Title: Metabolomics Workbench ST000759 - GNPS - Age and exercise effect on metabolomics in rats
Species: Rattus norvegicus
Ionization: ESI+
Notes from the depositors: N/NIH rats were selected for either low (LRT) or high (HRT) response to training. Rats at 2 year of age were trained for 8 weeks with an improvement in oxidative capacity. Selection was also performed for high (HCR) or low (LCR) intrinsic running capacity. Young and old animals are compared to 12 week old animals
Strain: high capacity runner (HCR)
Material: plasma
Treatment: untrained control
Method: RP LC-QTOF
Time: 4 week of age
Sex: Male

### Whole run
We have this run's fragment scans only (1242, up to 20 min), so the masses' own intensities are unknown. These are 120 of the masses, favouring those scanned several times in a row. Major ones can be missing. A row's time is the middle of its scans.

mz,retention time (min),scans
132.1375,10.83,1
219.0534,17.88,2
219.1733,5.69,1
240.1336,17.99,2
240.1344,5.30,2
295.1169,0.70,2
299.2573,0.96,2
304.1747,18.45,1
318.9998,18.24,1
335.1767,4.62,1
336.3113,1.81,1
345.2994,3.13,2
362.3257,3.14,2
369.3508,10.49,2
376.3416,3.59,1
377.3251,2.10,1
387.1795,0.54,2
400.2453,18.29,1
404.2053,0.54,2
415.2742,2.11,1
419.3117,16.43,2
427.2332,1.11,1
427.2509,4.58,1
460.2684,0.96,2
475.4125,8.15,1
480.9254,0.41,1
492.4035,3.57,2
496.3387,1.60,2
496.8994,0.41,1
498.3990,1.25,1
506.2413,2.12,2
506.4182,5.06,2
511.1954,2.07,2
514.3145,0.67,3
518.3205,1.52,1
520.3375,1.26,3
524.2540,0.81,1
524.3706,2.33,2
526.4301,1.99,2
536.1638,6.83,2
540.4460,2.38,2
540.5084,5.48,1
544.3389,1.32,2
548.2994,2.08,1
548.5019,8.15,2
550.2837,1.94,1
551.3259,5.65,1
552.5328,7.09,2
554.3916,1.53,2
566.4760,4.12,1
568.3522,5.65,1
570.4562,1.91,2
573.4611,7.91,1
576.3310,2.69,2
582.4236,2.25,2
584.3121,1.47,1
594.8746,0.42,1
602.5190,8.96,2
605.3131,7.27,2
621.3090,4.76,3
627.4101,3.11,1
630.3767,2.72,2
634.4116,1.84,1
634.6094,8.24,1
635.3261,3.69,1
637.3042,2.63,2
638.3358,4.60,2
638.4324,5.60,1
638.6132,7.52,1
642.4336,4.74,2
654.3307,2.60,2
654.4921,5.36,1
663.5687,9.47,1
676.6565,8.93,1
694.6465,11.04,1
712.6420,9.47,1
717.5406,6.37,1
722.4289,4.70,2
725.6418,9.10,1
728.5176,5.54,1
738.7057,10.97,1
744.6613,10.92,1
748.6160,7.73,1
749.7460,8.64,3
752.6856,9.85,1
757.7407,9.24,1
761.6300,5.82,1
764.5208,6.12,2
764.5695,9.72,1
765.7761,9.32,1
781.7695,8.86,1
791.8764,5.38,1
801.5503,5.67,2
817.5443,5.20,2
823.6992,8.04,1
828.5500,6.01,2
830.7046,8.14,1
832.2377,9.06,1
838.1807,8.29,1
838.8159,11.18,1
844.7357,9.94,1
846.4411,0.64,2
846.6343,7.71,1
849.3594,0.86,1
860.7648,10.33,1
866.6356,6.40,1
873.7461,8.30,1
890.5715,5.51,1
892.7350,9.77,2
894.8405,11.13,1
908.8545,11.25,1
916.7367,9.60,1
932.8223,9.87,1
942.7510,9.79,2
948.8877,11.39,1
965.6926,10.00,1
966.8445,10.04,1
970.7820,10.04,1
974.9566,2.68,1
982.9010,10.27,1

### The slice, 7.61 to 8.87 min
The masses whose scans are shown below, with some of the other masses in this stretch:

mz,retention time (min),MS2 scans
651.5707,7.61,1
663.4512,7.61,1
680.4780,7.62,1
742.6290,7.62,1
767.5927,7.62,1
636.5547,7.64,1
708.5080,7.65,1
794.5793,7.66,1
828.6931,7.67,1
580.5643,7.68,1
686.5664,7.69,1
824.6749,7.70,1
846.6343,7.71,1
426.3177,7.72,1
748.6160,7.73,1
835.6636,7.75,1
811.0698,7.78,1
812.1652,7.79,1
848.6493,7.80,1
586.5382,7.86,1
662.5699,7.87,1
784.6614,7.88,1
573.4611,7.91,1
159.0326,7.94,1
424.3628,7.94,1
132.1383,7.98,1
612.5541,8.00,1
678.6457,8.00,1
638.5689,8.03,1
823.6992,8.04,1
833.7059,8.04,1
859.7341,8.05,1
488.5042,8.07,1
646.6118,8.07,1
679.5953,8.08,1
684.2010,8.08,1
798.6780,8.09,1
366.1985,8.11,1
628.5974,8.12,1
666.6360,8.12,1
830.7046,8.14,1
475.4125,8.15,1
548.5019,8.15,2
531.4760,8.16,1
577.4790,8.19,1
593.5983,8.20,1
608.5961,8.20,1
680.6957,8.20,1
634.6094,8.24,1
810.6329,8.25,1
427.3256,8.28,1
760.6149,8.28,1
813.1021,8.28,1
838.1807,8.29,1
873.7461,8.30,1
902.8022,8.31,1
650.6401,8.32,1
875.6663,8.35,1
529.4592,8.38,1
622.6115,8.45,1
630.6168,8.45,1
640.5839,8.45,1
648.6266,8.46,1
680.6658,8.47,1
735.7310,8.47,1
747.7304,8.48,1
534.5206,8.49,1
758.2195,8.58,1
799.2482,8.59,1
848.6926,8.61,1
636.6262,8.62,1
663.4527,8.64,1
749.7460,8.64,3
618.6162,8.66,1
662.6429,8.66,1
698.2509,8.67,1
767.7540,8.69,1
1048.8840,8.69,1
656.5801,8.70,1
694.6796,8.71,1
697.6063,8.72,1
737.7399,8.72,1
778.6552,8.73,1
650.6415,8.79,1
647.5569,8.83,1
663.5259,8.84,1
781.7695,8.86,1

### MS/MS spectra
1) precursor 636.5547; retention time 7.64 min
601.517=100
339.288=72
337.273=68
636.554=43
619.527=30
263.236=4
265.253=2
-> The fragments point to diacylglycerol: DG 18:1_18:2, C39H70O5, [M+NH4]+.
Peaks: 337.273 = C21H37O3+; 339.288 = C21H39O3+; 601.517 = C39H69O4+ loss of H2O + NH3; 619.527 = C39H71O5+ loss of NH3; 636.554 = C39H74NO5+ (precursor)

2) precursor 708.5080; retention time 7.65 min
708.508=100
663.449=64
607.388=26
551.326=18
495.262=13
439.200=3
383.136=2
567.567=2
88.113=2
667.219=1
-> Ranked ion formulas (unconfirmed): C46H66N3O3+ 0.09.

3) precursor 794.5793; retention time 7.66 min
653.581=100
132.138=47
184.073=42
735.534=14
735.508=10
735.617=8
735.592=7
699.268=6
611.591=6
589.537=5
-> Precursor loses C3H9N to 735.508. Low-mass fragments fit 132.138 C7H18NO+.

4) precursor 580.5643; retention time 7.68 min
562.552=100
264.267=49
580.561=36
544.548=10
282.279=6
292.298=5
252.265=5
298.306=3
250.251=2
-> Fragments are those of a ceramide. Mass fits Cer 18:1;O2/19:0, C37H73NO3, as [M+H]+.
Peaks: 264.267 = C18H34N+; 282.279 = C18H36NO+; 292.298 = C20H38N+; 544.548 = C37H70NO+ loss of 2 H2O; 580.561 = C37H74NO3+ (precursor)

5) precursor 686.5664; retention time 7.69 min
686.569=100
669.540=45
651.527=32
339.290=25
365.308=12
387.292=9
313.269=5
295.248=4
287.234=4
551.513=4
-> Best ion formula, uncertain: C43H76NO5+. This scan alone may not settle the call.

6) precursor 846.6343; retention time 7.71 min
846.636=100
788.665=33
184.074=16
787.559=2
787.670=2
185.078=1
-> Best ion formula, uncertain: C48H90NNaO7P+. Another ion of the same compound would help confirm this.

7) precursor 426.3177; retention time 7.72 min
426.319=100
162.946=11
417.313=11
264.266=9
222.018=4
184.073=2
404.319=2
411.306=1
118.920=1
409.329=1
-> Precursor loses C6H10O5 to 264.266.

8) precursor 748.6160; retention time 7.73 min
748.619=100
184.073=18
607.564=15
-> Ion C42H87NO7P+, likely [M+H]+ of C42H86NO7P; structure open.
Peaks: 184.073 = C5H15NO4P+; 607.564 = C39H75O4+; 748.619 = C42H87NO7P+ (precursor)

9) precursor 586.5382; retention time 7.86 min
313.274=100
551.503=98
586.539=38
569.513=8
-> Level 3: DG 16:0_16:0 | C35H68O5 | [M+NH4]+.
Peaks: 313.274 = C19H37O3+; 551.503 = C35H67O4+ loss of H2O + NH3; 569.513 = C35H69O5+ loss of NH3; 586.539 = C35H72NO5+ (precursor)

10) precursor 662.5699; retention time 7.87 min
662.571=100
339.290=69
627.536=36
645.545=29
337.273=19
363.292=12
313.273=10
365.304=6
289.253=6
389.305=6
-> Fragments are those of a diacylglycerol. Mass fits DG 38:4, C41H72O5, as [M+NH4]+.
Peaks: 289.253 = C20H33O+; 313.273 = C19H37O3+; 337.273 = C21H37O3+; 339.290 = C21H39O3+; 363.292 = C26H37N+•; 365.304 = C23H41O3+; 389.305 = C25H41O3+; 627.536 = C41H71O4+ loss of H2O + NH3; 645.545 = C41H73O5+ loss of NH3; 662.571 = C41H76NO5+ (precursor)

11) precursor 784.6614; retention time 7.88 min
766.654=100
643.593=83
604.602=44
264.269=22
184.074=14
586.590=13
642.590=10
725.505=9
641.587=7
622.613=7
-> Ion C46H90NO8+, likely [M+H]+ of C46H89NO8; structure open.
Peaks: 264.269 = C18H34N+; 586.590 = C40H76NO+; 604.602 = C40H78NO2+; 622.613 = C40H80NO3+; 641.587 = C43H77O3+; 766.654 = C46H88NO7+ loss of H2O

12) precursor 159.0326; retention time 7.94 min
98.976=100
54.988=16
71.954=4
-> Reads as inorganic or metal-containing ion.

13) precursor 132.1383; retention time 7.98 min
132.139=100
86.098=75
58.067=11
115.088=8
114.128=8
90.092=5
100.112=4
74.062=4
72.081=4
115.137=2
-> Best ion formula, uncertain: C7H18NO+. The call may need more than this one scan.

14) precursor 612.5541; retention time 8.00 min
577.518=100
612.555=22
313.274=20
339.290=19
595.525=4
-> Lipid: DG 16:0_18:1 (C37H70O5, [M+NH4]+). Double-bond positions are not determined.
Peaks: 313.274 = C19H37O3+; 339.290 = C21H39O3+; 577.518 = C37H69O4+ loss of H2O + NH3; 612.555 = C37H74NO5+ (precursor)

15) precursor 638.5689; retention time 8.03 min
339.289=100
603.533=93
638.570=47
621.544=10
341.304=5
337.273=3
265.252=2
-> The fragments point to diacylglycerol: DG 18:1_18:1, C39H72O5, [M+NH4]+.
Peaks: 339.289 = C21H39O3+; 341.304 = C21H41O3+; 603.533 = C39H71O4+ loss of H2O + NH3; 621.544 = C39H73O5+ loss of NH3; 638.570 = C39H76NO5+ (precursor)

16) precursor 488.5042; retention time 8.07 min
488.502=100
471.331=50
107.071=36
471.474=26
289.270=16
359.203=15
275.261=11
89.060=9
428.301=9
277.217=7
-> Best ion formula, uncertain: C30H66NO3+.

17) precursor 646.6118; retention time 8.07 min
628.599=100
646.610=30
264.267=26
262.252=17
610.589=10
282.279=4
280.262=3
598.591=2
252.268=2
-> Composition C42H80NO3+; not identified further.

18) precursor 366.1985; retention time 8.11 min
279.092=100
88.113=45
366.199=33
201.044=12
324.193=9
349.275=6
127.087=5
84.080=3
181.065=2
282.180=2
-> Low-mass fragments fit 127.087 C6H11N2O+, 88.113 C5H14N+.

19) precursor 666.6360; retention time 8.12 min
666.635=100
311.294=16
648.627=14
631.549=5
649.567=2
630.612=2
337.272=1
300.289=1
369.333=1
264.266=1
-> Ion C42H84NO4+, likely [M+H]+ of C42H83NO4; structure open.
Peaks: 300.289 = C18H38NO2+; 311.294 = C20H39O2+; 337.272 = C21H37O3+; 648.627 = C42H82NO3+ loss of H2O; 666.635 = C42H84NO4+ (precursor)

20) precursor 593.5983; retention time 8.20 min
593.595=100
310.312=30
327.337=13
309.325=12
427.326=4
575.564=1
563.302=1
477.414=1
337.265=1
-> Likely CCCCCCCCCCCCCCCCCC(=O)NCCNC(=O)CCCCCCCCCCCCCCCCC or a close isomer (C38H76N2O2, [M+H]+).
Peaks: 309.325 = C20H41N2+; 310.312 = C20H40NO+; 327.337 = C20H43N2O+; 593.595 = C38H77N2O2+ (precursor)

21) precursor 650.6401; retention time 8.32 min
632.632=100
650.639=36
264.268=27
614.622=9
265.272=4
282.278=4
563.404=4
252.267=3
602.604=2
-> Ion C42H84NO3+, likely [M+H]+ of C42H83NO3; structure open.
Peaks: 264.268 = C18H34N+; 282.278 = C18H36NO+; 614.622 = C42H80NO+ loss of 2 H2O; 632.632 = C42H82NO2+ loss of H2O; 650.639 = C42H84NO3+ (precursor)

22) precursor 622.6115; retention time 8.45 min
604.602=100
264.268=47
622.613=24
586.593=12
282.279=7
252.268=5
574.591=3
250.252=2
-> Lipid: Cer 18:1;O2/22:0 (C40H79NO3, [M+H]+).
Peaks: 252.268 = C17H34N+; 264.268 = C18H34N+; 282.279 = C18H36NO+; 586.593 = C40H76NO+ loss of 2 H2O; 604.602 = C40H78NO2+ loss of H2O; 622.613 = C40H80NO3+ (precursor)

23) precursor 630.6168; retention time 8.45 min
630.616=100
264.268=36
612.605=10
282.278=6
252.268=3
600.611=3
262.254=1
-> Composition C42H80NO2+; not identified further.
Peaks: 252.268 = C17H34N+; 264.268 = C18H34N+; 282.278 = C18H36NO+; 600.611 = C41H78NO+ loss of CH2O; 612.605 = C42H78NO+ loss of H2O

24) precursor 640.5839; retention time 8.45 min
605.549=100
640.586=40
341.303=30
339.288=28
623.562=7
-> diacylglycerol; DG 18:0_18:1; C39H74O5; [M+NH4]+. Double-bond positions are not determined.
Peaks: 339.288 = C21H39O3+; 605.549 = C39H73O4+ loss of H2O + NH3; 623.562 = C39H75O5+ loss of NH3; 640.586 = C39H78NO5+ (precursor)

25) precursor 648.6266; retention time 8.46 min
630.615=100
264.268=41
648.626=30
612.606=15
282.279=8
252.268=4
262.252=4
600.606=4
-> Lipid: Cer 18:1;O2/24:1 (C42H81NO3, [M+H]+).
Peaks: 252.268 = C17H34N+; 264.268 = C18H34N+; 282.279 = C18H36NO+; 612.606 = C42H78NO+ loss of 2 H2O; 630.615 = C42H80NO2+ loss of H2O; 648.626 = C42H82NO3+ (precursor)

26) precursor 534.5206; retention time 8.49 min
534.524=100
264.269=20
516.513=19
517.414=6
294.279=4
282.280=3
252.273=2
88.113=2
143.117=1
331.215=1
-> Level 3: Cer 18:1;O2/17:0 | C35H69NO3 | [M+H-H2O]+. Double-bond positions are not determined.
Peaks: 88.113 = C5H14N+; 264.269 = C18H34N+; 282.280 = C18H36NO+; 294.279 = C19H36NO+; 516.513 = C35H66NO+ loss of H2O; 534.524 = C35H68NO2+ (precursor)

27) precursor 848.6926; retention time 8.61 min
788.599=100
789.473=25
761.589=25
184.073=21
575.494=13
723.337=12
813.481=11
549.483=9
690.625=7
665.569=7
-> Composition C49H95NNaO8+; not identified further. Another ion of the same compound would help confirm this.

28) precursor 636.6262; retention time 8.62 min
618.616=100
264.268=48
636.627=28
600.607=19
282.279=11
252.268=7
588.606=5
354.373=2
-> Cer 18:1;O2/23:0, C41H81NO3, [M+H]+; ceramide by its class-specific fragments.
Peaks: 252.268 = C17H34N+; 264.268 = C18H34N+; 282.279 = C18H36NO+; 588.606 = C40H78NO+ loss of CH4O2; 600.607 = C41H78NO+ loss of 2 H2O; 618.616 = C41H80NO2+ loss of H2O; 636.627 = C41H82NO3+ (precursor)

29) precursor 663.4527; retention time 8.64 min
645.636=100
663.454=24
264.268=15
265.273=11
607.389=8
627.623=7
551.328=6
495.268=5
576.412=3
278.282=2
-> Best ion formula, uncertain: C42H64O4P+. The call may need more than this one scan. Much of the strong signal is not assigned to this ion.

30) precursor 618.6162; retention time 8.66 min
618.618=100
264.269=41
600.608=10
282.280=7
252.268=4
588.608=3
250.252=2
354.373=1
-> Appears at about the same time as scan 28, and together they fit one molecule, C41H81NO3, as [M+H]+ there and [M+H-H2O]+ here. So this ion is probably C41H80NO2+.
Peaks: 250.252 = C17H32N+; 252.268 = C17H34N+; 264.269 = C18H34N+; 282.280 = C18H36NO+; 588.608 = C40H78NO+ loss of CH2O; 600.608 = C41H78NO+ loss of H2O; 618.618 = C41H80NO2+ (precursor)

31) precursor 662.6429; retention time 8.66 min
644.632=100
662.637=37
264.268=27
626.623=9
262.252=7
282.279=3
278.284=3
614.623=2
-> Composition C43H84NO3+; not identified further.
Peaks: 262.252 = C18H32N+; 264.268 = C18H34N+; 626.623 = C43H80NO+ loss of 2 H2O; 644.632 = C43H82NO2+ loss of H2O

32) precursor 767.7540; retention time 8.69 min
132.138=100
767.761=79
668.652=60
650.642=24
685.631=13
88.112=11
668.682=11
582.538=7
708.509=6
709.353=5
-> Low-mass fragments fit 132.138 C7H18NO+, 88.112 C5H14N+.

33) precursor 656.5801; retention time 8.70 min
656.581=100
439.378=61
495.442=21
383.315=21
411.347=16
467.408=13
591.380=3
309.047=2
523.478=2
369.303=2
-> Level 3: TG 36:0 | C39H74O6 | [M+NH4]+.
Peaks: 383.315 = C23H43O4+; 411.347 = C25H47O4+; 439.378 = C27H51O4+; 467.408 = C29H55O4+; 495.442 = C31H59O4+; 656.581 = C39H78NO6+ (precursor)

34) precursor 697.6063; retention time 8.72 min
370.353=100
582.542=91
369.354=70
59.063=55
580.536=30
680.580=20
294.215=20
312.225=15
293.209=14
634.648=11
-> Composition C41H81N2O6+; not identified further. Another ion of the same compound would help confirm this.

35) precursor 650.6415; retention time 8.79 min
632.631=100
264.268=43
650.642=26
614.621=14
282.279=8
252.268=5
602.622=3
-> Cer 18:1;O2/24:0, C42H83NO3, [M+H]+; ceramide by its class-specific fragments.
Peaks: 252.268 = C17H34N+; 264.268 = C18H34N+; 282.279 = C18H36NO+; 614.621 = C42H80NO+ loss of 2 H2O; 632.631 = C42H82NO2+ loss of H2O; 650.642 = C42H84NO3+ (precursor)

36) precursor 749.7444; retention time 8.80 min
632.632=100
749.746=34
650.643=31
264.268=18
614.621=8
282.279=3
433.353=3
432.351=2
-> Lipid Cer 48:2;O2 (C48H93NO3, [M+NH4]+); chains and positions are not fixed.
Peaks: 264.268 = C18H34N+; 632.632 = C42H82NO2+; 650.643 = C42H84NO3+ loss of C6H13N; 749.746 = C48H97N2O3+ (precursor)

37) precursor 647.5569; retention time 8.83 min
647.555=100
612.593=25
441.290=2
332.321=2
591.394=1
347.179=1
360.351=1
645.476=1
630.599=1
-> Best ion formula, uncertain: C39H76NaO5+.

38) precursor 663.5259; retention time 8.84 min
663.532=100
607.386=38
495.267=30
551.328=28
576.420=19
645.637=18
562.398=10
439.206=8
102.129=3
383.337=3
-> Best ion formula, uncertain: C39H76KO5+. Another ion of the same compound would help confirm this.

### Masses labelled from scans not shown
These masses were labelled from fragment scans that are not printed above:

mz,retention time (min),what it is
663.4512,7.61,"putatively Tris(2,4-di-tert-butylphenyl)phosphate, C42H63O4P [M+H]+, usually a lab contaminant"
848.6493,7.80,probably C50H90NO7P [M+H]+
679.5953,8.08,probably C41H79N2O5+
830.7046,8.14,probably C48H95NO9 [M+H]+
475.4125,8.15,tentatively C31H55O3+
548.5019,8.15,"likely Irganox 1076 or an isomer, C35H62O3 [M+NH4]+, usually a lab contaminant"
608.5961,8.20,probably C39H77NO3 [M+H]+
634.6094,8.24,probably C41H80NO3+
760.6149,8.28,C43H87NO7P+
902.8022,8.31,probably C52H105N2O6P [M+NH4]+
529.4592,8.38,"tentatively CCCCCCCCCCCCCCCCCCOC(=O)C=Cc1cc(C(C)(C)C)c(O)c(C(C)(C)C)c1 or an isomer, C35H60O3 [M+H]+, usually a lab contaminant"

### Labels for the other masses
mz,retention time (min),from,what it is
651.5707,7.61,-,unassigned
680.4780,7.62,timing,"probably [M+NH4]+ of the molecule that gives 663.4512 (putatively Tris(2,4-di-tert-butylphenyl)phosphate), usually a lab contaminant"
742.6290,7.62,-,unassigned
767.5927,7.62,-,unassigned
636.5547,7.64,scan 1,"DG 18:1_18:2, C39H70O5 [M+NH4]+"
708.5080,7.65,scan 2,unassigned
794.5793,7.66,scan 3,unassigned
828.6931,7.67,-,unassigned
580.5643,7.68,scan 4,"Cer 18:1;O2/19:0, C37H73NO3 [M+H]+"
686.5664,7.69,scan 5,tentatively C43H76NO5+
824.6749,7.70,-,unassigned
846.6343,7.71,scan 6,tentatively C48H90NNaO7P+
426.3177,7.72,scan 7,unassigned
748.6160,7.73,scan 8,probably C42H86NO7P [M+H]+
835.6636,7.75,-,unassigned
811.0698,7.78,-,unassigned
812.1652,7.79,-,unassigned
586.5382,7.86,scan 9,"DG 16:0_16:0, C35H68O5 [M+NH4]+"
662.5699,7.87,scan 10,"DG 38:4, C41H72O5 [M+NH4]+"
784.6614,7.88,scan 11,probably C46H89NO8 [M+H]+
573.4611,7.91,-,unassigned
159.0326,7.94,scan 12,probably an inorganic or metal-containing ion
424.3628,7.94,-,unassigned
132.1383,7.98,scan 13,tentatively C7H18NO+
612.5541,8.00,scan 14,"DG 16:0_18:1, C37H70O5 [M+NH4]+"
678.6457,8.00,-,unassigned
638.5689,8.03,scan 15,"DG 18:1_18:1, C39H72O5 [M+NH4]+"
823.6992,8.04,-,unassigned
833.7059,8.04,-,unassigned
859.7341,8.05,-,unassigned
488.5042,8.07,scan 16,tentatively C30H66NO3+
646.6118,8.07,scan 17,probably C42H80NO3+
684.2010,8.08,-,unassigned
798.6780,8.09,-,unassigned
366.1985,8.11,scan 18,unassigned
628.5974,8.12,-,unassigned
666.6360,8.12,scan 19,probably C42H83NO4 [M+H]+
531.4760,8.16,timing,"probably [M+H]+ of the molecule that gives 548.5019 (likely Irganox 1076 or an isomer), usually a lab contaminant"
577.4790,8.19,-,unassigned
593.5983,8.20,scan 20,"likely CCCCCCCCCCCCCCCCCC(=O)NCCNC(=O)CCCCCCCCCCCCCCCCC or an isomer, C38H76N2O2 [M+H]+, usually a lab contaminant"
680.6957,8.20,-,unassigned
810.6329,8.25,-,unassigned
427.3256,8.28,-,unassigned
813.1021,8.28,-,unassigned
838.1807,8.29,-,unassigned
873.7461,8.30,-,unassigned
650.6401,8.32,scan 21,probably C42H83NO3 [M+H]+
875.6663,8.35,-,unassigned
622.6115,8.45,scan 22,"Cer 18:1;O2/22:0, C40H79NO3 [M+H]+"
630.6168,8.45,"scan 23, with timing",probably [M+H-H2O]+ of the molecule that gives 648.6266 (Cer 18:1;O2/24:1)
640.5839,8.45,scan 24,"DG 18:0_18:1, C39H74O5 [M+NH4]+"
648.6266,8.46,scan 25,"Cer 18:1;O2/24:1, C42H81NO3 [M+H]+"
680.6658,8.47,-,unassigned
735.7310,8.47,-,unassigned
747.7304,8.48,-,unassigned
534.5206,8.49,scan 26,"Cer 18:1;O2/17:0, C35H69NO3 [M+H-H2O]+"
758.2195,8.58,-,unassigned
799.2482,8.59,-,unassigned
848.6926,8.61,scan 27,probably C49H95NNaO8+
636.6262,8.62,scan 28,"Cer 18:1;O2/23:0, C41H81NO3 [M+H]+"
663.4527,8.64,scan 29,tentatively C42H64O4P+ (the spectrum may be mixed)
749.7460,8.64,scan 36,"Cer 48:2;O2, C48H93NO3 [M+NH4]+"
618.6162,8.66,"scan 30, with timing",probably [M+H-H2O]+ of the molecule that gives 636.6262 (Cer 18:1;O2/23:0)
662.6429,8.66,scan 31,C43H84NO3+
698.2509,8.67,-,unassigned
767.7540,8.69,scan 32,unassigned
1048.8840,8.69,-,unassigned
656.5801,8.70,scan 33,"TG 36:0, C39H74O6 [M+NH4]+"
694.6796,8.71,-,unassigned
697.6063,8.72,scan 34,probably C41H81N2O6+
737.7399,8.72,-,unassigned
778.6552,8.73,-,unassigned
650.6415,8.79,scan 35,"Cer 18:1;O2/24:0, C42H83NO3 [M+H]+"
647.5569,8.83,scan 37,tentatively C39H76NaO5+
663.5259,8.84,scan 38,tentatively C39H76KO5+
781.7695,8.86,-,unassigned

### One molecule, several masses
- At 7.61 min, 2 masses probably come from one molecule, putatively Tris(2,4-di-tert-butylphenyl)phosphate (C42H63O4P), usually a lab contaminant: 663.4512 [M+H]+ and 680.4780 [M+NH4]+.
- At 8.15 min, 2 masses probably come from one molecule, likely Irganox 1076 or an isomer (C35H62O3), usually a lab contaminant: 548.5019 [M+NH4]+ and 531.4760 [M+H]+.
- At 8.46 min, 2 masses probably come from one molecule, Cer 18:1;O2/24:1 (C42H81NO3): 648.6266 [M+H]+ and 630.6168 [M+H-H2O]+.
- At 8.62 min, 2 masses probably come from one molecule, Cer 18:1;O2/23:0 (C41H81NO3): 636.6262 [M+H]+ and 618.6162 [M+H-H2O]+.